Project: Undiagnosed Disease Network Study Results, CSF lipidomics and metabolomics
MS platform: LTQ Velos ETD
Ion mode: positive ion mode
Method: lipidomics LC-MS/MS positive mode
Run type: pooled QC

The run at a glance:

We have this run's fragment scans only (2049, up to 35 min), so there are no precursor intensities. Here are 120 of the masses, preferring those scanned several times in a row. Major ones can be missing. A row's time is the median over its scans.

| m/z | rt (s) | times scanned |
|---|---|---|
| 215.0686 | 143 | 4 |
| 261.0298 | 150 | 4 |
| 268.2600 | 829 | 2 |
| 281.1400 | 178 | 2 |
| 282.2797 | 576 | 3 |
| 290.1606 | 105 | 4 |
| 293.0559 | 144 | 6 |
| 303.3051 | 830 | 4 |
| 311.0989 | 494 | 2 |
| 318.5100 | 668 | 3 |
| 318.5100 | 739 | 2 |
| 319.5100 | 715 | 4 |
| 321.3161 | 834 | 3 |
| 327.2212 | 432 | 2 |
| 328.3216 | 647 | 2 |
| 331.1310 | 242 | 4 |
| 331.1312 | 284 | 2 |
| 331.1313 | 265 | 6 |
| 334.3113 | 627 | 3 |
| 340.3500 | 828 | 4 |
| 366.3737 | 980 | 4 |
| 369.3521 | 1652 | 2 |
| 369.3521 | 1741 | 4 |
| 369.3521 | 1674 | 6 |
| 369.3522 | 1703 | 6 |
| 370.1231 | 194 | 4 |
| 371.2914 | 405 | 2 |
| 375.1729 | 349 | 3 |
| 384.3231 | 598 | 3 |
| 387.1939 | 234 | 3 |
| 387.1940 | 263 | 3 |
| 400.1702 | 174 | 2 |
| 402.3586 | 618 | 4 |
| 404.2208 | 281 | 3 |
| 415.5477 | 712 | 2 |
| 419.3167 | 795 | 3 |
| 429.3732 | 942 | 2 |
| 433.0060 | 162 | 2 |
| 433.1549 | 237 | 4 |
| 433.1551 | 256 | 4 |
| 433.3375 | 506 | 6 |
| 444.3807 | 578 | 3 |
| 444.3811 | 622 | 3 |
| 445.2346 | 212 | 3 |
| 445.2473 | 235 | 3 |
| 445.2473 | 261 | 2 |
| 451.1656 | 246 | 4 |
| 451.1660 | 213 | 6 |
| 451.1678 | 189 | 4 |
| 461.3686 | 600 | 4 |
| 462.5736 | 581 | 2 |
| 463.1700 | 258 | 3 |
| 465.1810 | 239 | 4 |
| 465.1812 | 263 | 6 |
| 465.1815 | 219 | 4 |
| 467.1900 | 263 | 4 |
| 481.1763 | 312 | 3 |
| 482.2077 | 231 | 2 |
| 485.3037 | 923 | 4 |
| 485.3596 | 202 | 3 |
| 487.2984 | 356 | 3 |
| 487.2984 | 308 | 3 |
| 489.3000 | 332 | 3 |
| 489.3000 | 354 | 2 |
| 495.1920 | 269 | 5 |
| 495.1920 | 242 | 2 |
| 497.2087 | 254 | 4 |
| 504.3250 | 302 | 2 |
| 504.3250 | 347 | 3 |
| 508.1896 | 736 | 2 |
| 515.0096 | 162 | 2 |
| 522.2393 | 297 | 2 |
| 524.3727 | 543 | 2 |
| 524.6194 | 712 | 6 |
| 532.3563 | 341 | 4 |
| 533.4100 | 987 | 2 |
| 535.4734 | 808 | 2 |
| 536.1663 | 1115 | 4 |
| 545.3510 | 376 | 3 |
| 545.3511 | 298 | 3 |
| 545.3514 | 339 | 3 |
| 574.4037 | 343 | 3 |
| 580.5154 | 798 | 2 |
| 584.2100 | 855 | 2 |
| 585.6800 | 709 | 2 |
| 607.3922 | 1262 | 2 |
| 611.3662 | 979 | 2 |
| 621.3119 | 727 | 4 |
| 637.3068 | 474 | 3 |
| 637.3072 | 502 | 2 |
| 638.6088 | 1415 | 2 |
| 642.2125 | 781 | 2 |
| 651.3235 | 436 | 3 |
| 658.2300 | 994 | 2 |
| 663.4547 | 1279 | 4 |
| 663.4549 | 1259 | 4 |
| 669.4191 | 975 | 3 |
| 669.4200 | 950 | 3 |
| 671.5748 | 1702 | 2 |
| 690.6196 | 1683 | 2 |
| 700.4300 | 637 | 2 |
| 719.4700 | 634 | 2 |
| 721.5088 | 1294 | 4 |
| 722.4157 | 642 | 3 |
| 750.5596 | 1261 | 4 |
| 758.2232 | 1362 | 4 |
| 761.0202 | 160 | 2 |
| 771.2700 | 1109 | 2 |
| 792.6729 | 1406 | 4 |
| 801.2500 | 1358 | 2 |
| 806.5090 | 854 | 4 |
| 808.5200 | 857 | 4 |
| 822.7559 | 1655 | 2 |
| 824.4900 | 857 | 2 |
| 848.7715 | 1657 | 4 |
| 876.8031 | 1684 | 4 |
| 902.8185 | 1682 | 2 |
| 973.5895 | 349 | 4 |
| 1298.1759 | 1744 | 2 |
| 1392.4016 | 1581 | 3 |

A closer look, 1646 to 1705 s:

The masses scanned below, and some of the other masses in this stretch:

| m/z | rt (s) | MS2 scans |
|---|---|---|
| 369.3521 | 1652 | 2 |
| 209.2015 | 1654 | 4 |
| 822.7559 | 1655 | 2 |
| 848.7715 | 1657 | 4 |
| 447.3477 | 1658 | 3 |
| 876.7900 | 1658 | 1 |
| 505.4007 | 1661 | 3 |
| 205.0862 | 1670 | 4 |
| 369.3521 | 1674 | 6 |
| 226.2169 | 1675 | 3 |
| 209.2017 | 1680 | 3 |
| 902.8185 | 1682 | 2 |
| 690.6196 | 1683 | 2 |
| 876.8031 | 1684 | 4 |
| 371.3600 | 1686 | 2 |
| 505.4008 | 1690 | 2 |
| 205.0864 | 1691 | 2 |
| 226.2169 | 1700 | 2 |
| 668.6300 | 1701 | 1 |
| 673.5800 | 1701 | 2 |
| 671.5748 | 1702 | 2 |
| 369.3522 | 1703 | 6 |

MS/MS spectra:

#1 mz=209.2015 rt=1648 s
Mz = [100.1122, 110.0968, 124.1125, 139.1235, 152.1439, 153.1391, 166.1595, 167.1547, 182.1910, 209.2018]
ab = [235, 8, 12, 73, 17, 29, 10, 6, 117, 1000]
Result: Ion C13H25N2+, likely [M+H]+ of C13H24N2; structure open.
Peak assignments: 100.1122 C6H14N+; 124.1125 C8H14N+ loss of C5H11N; 139.1235 C8H15N2+ loss of C5H10; 152.1439 C10H18N+ loss of C3H7N; 153.1391 C9H17N2+ loss of C4H8; 166.1595 C11H20N+ loss of C2H5N; 182.1910 C12H24N+ loss of HCN; 209.2018 C13H25N2+ (precursor)

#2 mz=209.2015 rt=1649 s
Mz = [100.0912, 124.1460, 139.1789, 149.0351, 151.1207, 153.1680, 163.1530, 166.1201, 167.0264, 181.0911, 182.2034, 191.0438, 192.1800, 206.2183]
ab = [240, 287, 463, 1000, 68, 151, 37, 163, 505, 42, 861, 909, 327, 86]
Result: The ion is C13H25N2+. This scan alone may not settle the call.

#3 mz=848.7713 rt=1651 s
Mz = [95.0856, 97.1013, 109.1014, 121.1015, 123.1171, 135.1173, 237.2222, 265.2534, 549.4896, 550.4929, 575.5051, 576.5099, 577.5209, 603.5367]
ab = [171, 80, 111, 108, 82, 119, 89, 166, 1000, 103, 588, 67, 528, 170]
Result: Lipid: TG 50:2 (C53H98O6, [M+NH4]+).
Peak assignments: 95.0856 C7H11+; 97.1013 C7H13+; 109.1014 C8H13+; 121.1015 C9H13+; 123.1171 C9H15+; 135.1173 C10H15+; 237.2222 C16H29O+; 265.2534 C18H33O+; 549.4896 C35H65O4+; 575.5051 C37H67O4+; 577.5209 C37H69O4+; 603.5367 C39H71O4+

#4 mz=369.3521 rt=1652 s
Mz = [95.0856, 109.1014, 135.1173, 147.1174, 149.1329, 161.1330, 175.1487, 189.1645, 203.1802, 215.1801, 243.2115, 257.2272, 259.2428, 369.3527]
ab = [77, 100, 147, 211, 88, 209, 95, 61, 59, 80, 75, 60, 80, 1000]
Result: The ion is C27H45+. Likely class: Steroids and steroid derivatives.
Peak assignments: 95.0856 C7H11+; 109.1014 C8H13+; 135.1173 C10H15+; 147.1174 C11H15+; 149.1329 C11H17+; 161.1330 C12H17+; 175.1487 C13H19+; 189.1645 C14H21+; 203.1802 C15H23+; 215.1801 C16H23+; 243.2115 C18H27+; 257.2272 C19H29+; 259.2428 C19H31+; 369.3527 C27H45+ (precursor)

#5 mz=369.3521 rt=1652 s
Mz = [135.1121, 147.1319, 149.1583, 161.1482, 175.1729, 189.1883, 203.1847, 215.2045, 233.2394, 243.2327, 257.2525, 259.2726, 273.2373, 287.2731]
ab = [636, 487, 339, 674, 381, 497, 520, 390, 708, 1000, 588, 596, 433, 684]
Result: Ion formula probably C27H45+. This scan alone may not settle the call. Much of the strong signal is not assigned to this ion.

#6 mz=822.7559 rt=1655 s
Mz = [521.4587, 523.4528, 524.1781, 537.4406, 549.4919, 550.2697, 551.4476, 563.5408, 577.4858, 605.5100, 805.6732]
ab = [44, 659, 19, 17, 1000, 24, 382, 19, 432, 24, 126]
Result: Ion formula probably C51H100NO6+. Much of the strong signal is not assigned to this ion.

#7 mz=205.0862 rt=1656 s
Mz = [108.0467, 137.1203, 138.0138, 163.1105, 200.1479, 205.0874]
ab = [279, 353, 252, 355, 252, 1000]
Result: Ion formula probably C12H13O3+.

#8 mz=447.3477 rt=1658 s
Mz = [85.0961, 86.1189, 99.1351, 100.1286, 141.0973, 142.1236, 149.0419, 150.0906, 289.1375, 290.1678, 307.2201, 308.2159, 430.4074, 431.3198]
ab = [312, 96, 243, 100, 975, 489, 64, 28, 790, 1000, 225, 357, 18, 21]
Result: Ion formula probably C28H47O4+. This scan alone may not settle the call. Much of the strong signal is not assigned to this ion.

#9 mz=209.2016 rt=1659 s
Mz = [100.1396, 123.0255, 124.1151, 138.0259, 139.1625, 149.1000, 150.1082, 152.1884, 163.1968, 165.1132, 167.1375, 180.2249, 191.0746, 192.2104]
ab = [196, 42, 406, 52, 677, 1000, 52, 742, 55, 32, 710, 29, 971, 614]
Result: The ion is C13H25N2+. This scan alone may not settle the call.

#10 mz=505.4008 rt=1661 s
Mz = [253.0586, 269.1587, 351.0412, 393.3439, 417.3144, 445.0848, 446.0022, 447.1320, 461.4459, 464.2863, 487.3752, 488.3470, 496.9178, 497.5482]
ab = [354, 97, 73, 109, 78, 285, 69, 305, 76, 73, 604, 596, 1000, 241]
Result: Ion formula probably C30H53N2O4+. This scan alone may not settle the call.

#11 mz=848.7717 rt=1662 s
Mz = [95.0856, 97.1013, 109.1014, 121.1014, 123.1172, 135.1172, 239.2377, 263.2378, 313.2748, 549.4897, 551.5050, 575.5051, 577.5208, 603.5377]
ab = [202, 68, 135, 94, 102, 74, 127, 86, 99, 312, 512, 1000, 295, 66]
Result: Level 3: TG 50:2 | C53H98O6 | [M+NH4]+.
Peak assignments: 95.0856 C7H11+; 97.1013 C7H13+; 109.1014 C8H13+; 121.1014 C9H13+; 123.1172 C9H15+; 135.1172 C10H15+; 239.2377 C16H31O+; 263.2378 C18H31O+; 313.2748 C19H37O3+; 549.4897 C35H65O4+; 551.5050 C35H67O4+; 575.5051 C37H67O4+; 577.5208 C37H69O4+; 603.5377 C39H71O4+

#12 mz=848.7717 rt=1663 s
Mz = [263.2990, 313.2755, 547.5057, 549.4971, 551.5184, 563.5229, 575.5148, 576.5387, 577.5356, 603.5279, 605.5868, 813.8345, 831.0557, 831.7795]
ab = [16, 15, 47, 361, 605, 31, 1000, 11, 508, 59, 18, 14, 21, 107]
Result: The ion is C53H102NO6+.

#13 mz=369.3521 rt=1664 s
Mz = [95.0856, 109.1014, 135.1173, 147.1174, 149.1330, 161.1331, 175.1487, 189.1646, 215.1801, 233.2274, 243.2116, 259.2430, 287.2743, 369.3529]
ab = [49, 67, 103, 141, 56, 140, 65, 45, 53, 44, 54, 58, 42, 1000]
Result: The ion is C27H45+.
Peak assignments: 95.0856 C7H11+; 109.1014 C8H13+; 135.1173 C10H15+; 147.1174 C11H15+; 149.1330 C11H17+; 161.1331 C12H17+; 175.1487 C13H19+; 189.1646 C14H21+; 215.1801 C16H23+; 233.2274 C17H29+; 243.2116 C18H27+; 259.2430 C19H31+; 287.2743 C21H35+ loss of C6H10; 369.3529 C27H45+ (precursor)

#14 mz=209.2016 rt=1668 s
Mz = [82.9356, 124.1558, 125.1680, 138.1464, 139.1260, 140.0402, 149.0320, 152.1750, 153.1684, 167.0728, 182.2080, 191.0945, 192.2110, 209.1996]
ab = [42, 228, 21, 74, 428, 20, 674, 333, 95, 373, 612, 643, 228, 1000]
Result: The ion is C13H25N2+. This scan alone may not settle the call.

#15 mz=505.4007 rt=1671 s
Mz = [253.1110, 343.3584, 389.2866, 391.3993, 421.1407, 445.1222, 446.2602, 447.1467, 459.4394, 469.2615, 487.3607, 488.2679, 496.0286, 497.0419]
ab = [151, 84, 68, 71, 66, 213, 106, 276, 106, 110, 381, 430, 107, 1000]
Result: Ion formula probably C30H53N2O4+. This scan alone may not settle the call.

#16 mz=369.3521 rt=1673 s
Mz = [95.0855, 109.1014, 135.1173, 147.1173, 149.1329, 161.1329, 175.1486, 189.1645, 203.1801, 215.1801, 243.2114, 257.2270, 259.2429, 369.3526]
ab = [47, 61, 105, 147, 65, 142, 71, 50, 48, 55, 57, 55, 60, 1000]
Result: The ion is C27H45+.
Peak assignments: 95.0855 C7H11+; 109.1014 C8H13+; 135.1173 C10H15+; 147.1173 C11H15+; 149.1329 C11H17+; 161.1329 C12H17+; 175.1486 C13H19+; 189.1645 C14H21+; 203.1801 C15H23+; 215.1801 C16H23+; 243.2114 C18H27+; 257.2270 C19H29+; 259.2429 C19H31+; 369.3526 C27H45+ (precursor)

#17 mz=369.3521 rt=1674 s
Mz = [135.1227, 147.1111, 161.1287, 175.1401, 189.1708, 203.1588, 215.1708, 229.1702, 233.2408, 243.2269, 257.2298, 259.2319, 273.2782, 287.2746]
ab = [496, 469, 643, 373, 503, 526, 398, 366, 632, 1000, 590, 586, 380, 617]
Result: Ion formula probably C27H45+. This scan alone may not settle the call. Much of the strong signal is not assigned to this ion.

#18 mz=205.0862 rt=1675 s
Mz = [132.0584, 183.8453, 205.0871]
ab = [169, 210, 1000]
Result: Ion formula probably C12H13O3+. This scan alone may not settle the call.

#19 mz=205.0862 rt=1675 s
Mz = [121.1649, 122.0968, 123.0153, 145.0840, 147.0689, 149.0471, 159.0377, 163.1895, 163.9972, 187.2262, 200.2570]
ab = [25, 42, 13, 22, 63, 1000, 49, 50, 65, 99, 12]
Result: Ion formula probably C12H13O3+. This scan alone may not settle the call. Much of the strong signal is not assigned to this ion.

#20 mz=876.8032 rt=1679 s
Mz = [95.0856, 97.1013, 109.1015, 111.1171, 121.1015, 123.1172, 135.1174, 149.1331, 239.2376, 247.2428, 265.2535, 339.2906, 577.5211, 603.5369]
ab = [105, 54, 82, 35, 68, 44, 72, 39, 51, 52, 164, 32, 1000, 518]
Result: [M+NH4]+ of TG 52:2, C55H102O6 (rule-based lipid annotation).
Peak assignments: 95.0856 C7H11+; 97.1013 C7H13+; 109.1015 C8H13+; 121.1015 C9H13+; 123.1172 C9H15+; 135.1174 C10H15+; 239.2376 C16H31O+; 247.2428 C18H31+; 265.2535 C18H33O+; 577.5211 C37H69O4+; 603.5369 C39H71O4+

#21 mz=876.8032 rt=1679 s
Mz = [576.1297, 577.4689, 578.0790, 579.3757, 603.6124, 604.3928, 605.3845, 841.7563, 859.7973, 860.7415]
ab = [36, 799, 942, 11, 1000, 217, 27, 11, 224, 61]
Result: Ion formula probably C55H106NO6+.

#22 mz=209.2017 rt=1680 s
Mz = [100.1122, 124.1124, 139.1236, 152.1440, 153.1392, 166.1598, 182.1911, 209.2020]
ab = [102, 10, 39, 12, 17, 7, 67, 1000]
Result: Ion C13H25N2+, likely [M+H]+ of C13H24N2; structure open.
Peak assignments: 100.1122 C6H14N+; 124.1124 C8H14N+ loss of C5H11N; 139.1236 C8H15N2+ loss of C5H10; 152.1440 C10H18N+ loss of C3H7N; 153.1392 C9H17N2+ loss of C4H8; 166.1598 C11H20N+ loss of C2H5N; 182.1911 C12H24N+ loss of HCN; 209.2020 C13H25N2+ (precursor)

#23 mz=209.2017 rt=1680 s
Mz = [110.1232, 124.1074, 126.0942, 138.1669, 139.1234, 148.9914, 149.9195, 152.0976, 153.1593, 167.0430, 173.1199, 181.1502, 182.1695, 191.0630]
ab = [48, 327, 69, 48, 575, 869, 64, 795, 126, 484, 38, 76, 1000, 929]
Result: The ion is C13H25N2+. This scan alone may not settle the call.

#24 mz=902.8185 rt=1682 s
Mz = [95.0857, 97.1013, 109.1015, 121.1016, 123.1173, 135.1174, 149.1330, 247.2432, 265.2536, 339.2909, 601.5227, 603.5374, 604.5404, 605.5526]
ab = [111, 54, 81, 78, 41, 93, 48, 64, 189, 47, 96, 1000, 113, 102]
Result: Lipid: TG 54:3 (C57H104O6, [M+NH4]+).
Peak assignments: 95.0857 C7H11+; 97.1013 C7H13+; 109.1015 C8H13+; 121.1016 C9H13+; 123.1173 C9H15+; 135.1174 C10H15+; 149.1330 C11H17+; 247.2432 C18H31+; 265.2536 C18H33O+; 339.2909 C21H39O3+; 601.5227 C39H69O4+; 603.5374 C39H71O4+; 605.5526 C39H73O4+

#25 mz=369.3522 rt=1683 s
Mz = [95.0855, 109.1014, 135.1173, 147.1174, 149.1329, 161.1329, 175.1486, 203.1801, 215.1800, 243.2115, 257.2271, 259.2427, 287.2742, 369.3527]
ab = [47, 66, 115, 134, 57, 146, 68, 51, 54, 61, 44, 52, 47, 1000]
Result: The ion is C27H45+.
Peak assignments: 95.0855 C7H11+; 109.1014 C8H13+; 135.1173 C10H15+; 147.1174 C11H15+; 149.1329 C11H17+; 161.1329 C12H17+; 175.1486 C13H19+; 203.1801 C15H23+; 215.1800 C16H23+; 243.2115 C18H27+; 257.2271 C19H29+; 259.2427 C19H31+; 287.2742 C21H35+ loss of C6H10; 369.3527 C27H45+ (precursor)

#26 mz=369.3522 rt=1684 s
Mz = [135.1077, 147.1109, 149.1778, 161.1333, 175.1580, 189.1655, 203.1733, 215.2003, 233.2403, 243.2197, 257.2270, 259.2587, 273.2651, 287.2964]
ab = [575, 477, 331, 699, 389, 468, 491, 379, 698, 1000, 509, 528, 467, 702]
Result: Ion formula probably C27H45+. This scan alone may not settle the call. Much of the strong signal is not assigned to this ion.

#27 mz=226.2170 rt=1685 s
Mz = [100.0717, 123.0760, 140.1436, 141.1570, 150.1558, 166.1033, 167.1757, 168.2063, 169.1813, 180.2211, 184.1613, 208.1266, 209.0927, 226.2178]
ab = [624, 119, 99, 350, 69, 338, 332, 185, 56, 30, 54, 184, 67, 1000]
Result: Ion formula probably C14H28NO+. This scan alone may not settle the call. Much of the strong signal is not assigned to this ion.

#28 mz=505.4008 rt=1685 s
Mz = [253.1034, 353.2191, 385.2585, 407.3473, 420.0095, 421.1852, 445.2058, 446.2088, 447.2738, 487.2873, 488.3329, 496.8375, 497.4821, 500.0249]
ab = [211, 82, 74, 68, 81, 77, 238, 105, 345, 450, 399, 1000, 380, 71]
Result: Ion formula probably C30H53N2O4+. This scan alone may not settle the call. Much of the strong signal is not assigned to this ion.

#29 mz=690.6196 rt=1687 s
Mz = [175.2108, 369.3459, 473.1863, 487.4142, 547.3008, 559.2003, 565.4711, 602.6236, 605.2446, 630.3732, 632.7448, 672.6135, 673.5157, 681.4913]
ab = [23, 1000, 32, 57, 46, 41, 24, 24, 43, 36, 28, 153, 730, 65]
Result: Ion formula probably C47H80NO2+. Much of the strong signal is not assigned to this ion.

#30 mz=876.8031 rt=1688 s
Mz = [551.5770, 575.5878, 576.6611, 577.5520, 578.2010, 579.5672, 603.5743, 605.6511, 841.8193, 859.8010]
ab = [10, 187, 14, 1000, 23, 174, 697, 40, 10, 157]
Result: Ion formula probably C55H106NO6+.

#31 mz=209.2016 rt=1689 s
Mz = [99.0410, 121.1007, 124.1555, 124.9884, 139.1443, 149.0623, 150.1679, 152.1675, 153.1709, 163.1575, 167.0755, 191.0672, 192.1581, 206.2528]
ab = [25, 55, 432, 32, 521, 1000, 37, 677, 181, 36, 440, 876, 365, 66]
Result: The ion is C13H25N2+. This scan alone may not settle the call.

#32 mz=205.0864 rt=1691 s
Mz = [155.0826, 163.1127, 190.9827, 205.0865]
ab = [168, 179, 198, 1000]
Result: Ion formula probably C12H13O3+. This scan alone may not settle the call.

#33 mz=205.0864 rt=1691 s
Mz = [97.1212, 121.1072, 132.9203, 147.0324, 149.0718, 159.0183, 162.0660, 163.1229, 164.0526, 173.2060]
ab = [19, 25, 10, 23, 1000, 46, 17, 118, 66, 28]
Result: Ion formula probably C12H13O3+. This scan alone may not settle the call. Much of the strong signal is not assigned to this ion.

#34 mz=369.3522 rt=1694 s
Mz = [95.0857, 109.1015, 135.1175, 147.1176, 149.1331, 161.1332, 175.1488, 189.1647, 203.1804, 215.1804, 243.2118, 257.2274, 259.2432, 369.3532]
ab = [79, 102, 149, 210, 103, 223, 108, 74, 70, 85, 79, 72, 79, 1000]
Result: The ion is C27H45+. Likely class: Steroids and steroid derivatives.
Peak assignments: 95.0857 C7H11+; 109.1015 C8H13+; 135.1175 C10H15+; 147.1176 C11H15+; 149.1331 C11H17+; 161.1332 C12H17+; 175.1488 C13H19+; 189.1647 C14H21+; 203.1804 C15H23+; 215.1804 C16H23+; 243.2118 C18H27+; 257.2274 C19H29+; 259.2432 C19H31+; 369.3532 C27H45+ (precursor)

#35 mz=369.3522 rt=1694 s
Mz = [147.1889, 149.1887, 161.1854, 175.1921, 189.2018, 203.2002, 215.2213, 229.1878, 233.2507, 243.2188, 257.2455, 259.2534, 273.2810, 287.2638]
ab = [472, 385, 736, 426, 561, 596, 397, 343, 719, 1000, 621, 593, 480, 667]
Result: The ion is C27H45+. This scan alone may not settle the call. Much of the strong signal is not assigned to this ion.

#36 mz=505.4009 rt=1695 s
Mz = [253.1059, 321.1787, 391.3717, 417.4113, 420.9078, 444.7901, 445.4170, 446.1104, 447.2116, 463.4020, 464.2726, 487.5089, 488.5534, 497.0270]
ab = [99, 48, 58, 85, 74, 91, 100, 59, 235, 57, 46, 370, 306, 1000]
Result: Ion formula probably C30H53N2O4+. This scan alone may not settle the call. Much of the strong signal is not assigned to this ion.

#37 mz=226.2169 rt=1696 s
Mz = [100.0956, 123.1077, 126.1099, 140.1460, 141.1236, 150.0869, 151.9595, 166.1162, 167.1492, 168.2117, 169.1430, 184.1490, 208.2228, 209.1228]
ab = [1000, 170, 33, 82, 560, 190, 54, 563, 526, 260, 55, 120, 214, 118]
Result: Ion formula probably C14H28NO+. This scan alone may not settle the call. Much of the strong signal is not assigned to this ion.

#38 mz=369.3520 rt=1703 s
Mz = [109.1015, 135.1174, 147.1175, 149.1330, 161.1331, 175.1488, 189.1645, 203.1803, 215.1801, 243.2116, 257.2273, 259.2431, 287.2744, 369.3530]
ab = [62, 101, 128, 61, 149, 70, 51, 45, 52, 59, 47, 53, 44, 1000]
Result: The ion is C27H45+.
Peak assignments: 109.1015 C8H13+; 135.1174 C10H15+; 147.1175 C11H15+; 149.1330 C11H17+; 161.1331 C12H17+; 175.1488 C13H19+; 189.1645 C14H21+; 203.1803 C15H23+; 215.1801 C16H23+; 243.2116 C18H27+; 257.2273 C19H29+; 259.2431 C19H31+; 287.2744 C21H35+ loss of C6H10; 369.3530 C27H45+ (precursor)

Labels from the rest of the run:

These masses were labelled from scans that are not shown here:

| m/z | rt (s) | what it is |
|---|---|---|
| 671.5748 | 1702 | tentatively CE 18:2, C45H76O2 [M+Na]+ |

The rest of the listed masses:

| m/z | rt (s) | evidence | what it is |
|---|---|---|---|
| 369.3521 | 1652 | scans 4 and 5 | C27H45+ |
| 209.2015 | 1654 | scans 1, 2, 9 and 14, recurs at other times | probably C13H24N2 [M+H]+ (perhaps background, or a peak's tail) |
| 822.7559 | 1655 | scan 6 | tentatively C51H100NO6+ (the spectrum may be mixed) |
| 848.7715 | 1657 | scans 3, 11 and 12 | TG 50:2, C53H98O6 [M+NH4]+ |
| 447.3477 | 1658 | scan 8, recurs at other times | tentatively C28H47O4+ (the spectrum may be mixed) (perhaps background, or a peak's tail) |
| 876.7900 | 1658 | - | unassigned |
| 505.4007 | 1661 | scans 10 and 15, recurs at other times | tentatively C30H53N2O4+ (perhaps background, or a peak's tail) |
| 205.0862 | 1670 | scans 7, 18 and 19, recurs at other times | tentatively C12H13O3+ (perhaps background, or a peak's tail) |
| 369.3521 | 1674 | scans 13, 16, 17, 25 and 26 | C27H45+ |
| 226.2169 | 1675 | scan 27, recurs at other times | tentatively C14H28NO+ (the spectrum may be mixed) (perhaps background, or a peak's tail) |
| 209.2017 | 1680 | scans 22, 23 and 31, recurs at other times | probably C13H24N2 [M+H]+ (perhaps background, or a peak's tail) |
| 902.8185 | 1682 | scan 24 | TG 54:3, C57H104O6 [M+NH4]+ |
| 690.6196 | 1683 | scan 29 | tentatively C47H80NO2+ (the spectrum may be mixed) |
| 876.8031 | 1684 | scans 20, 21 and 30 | TG 52:2, C55H102O6 [M+NH4]+ |
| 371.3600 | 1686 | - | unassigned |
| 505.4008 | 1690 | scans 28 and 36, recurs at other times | tentatively C30H53N2O4+ (the spectrum may be mixed) (perhaps background, or a peak's tail) |
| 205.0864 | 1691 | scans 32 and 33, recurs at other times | tentatively C12H13O3+ (perhaps background, or a peak's tail) |
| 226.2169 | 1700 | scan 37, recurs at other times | tentatively C14H28NO+ (the spectrum may be mixed) (perhaps background, or a peak's tail) |
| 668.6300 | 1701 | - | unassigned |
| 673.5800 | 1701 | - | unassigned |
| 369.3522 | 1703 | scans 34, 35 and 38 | C27H45+ |